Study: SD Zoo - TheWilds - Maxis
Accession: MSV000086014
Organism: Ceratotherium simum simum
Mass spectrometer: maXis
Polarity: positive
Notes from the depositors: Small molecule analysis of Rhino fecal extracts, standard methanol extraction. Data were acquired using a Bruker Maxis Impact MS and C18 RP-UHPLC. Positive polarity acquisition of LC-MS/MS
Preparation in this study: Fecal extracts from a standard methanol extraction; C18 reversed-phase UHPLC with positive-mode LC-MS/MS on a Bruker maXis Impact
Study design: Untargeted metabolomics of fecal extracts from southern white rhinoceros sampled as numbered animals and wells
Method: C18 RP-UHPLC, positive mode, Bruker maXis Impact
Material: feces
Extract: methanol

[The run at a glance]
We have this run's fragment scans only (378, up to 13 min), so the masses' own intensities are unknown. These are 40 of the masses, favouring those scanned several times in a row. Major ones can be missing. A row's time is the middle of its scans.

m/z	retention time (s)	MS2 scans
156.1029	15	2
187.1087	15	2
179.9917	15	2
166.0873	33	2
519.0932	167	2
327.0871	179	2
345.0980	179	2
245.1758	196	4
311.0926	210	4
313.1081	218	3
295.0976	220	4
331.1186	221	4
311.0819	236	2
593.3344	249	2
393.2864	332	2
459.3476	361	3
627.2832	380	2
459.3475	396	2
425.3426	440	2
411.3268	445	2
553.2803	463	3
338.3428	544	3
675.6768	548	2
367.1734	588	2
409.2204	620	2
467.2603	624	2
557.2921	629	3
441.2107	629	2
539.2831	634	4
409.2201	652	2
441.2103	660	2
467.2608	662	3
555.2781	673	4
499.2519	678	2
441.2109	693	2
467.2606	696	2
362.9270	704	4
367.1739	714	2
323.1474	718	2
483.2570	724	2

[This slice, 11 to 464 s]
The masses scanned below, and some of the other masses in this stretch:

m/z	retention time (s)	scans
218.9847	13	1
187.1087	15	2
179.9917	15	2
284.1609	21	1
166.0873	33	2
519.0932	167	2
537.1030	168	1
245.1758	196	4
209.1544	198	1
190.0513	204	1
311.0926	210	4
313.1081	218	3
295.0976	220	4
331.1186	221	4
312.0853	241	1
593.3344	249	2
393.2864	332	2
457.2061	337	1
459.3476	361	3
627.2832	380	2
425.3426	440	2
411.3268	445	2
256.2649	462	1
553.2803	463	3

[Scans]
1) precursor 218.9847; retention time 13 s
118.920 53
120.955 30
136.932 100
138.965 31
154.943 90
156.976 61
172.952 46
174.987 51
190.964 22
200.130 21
Likely inorganic or metal-containing ion.

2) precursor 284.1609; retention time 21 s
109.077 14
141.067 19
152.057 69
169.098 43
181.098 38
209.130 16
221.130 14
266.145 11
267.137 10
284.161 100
Precursor loses NH3 to 267.137, C2H5NO2 to 209.130. Ion formula probably C13H22N3O4+.

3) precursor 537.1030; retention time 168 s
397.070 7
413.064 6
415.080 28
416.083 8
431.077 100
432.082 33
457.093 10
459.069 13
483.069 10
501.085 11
Precursor loses 2 H2O to 501.085. C27H21O12+; most likely C27H20O12 as [M+H]+. No structure assigned.

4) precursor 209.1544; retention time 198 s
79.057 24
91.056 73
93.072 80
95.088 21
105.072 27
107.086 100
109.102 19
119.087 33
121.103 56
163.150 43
Precursor loses CH2O2 to 163.150. The ion is C13H21O2+. Another ion of the same compound would help confirm this.

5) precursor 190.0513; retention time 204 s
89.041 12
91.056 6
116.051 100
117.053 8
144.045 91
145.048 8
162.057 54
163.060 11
Precursor loses CO to 162.057, CH2O2 to 144.045, C2H2O3 to 116.051. [M+H]+ of C10H7NO3; a weak lead is Kynurenic acid, O=C(O)c1cc(=O)c2ccccc2[nH]1 or something close to it. Class: Quinolines and derivatives.
Ranked candidates for C10H7NO3 [M+H]+:
- Kynurenic acid, O=C(O)c1cc(=O)c2ccccc2[nH]1 38%
- 8-hydroxy-2-quinolinecarboxylic acid, O=C(O)c1ccc2cccc(O)c2n1 5%
- something else 57%

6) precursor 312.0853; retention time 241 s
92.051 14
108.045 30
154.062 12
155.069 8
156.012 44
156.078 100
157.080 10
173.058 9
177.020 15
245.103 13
Formula: undetermined. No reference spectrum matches. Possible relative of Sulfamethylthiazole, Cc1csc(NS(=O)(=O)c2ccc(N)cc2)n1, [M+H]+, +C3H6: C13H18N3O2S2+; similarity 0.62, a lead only.

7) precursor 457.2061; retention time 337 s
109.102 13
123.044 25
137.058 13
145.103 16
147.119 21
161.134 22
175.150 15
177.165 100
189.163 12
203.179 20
Ion formula probably C22H33O10+. This spectrum alone may not be enough to confirm it.
Ranked candidates for C22H32O10 [M+H]+:
- CC1=CC(=O)CC(C)(C)C1C=CC(C)OC1OC(COC(=O)CC(=O)O)C(O)C(O)C1O (in silico) 10%
- something else 90%

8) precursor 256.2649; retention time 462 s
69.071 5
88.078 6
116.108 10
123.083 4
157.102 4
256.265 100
C16H34NO+; most likely C16H33NO as [M+H]+. No structure assigned.

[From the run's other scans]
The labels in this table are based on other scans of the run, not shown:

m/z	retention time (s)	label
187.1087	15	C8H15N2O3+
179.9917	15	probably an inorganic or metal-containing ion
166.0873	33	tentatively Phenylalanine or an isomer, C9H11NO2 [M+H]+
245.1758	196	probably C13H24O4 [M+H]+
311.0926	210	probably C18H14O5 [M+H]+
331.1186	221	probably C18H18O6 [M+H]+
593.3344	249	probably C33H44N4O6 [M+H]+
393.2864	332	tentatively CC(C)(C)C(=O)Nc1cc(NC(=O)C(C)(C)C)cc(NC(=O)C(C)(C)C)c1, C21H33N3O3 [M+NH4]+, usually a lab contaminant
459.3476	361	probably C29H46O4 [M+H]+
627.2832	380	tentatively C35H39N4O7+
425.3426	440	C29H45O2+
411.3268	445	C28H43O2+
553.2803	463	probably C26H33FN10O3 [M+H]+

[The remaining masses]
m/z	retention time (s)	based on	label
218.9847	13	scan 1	probably an inorganic or metal-containing ion
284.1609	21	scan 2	tentatively C13H22N3O4+
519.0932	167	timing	probably [M+H-H2O]+ of the molecule that gives 537.1030 (C27H20O12)
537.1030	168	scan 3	probably C27H20O12 [M+H]+
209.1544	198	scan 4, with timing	probably [M+H-2H2O]+ of the molecule that gives 245.1758 (C13H24O4)
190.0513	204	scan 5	tentatively Kynurenic acid or an isomer, C10H7NO3 [M+H]+
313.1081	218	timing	probably [M+H-H2O]+ of the molecule that gives 331.1186 (C18H18O6)
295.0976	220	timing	probably [M+H-2H2O]+ of the molecule that gives 331.1186 (C18H18O6)
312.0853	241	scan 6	no label
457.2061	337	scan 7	tentatively C22H33O10+
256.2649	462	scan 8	probably C16H33NO [M+H]+

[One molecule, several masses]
- At 168 s, 2 masses probably come from one molecule, C27H20O12: 537.1030 [M+H]+ and 519.0932 [M+H-H2O]+.
- At 196 s, 2 masses probably come from one molecule, C13H24O4: 245.1758 [M+H]+ and 209.1544 [M+H-2H2O]+.
- At 221 s, 3 masses probably come from one molecule, C18H18O6: 331.1186 [M+H]+, 313.1081 [M+H-H2O]+ and 295.0976 [M+H-2H2O]+.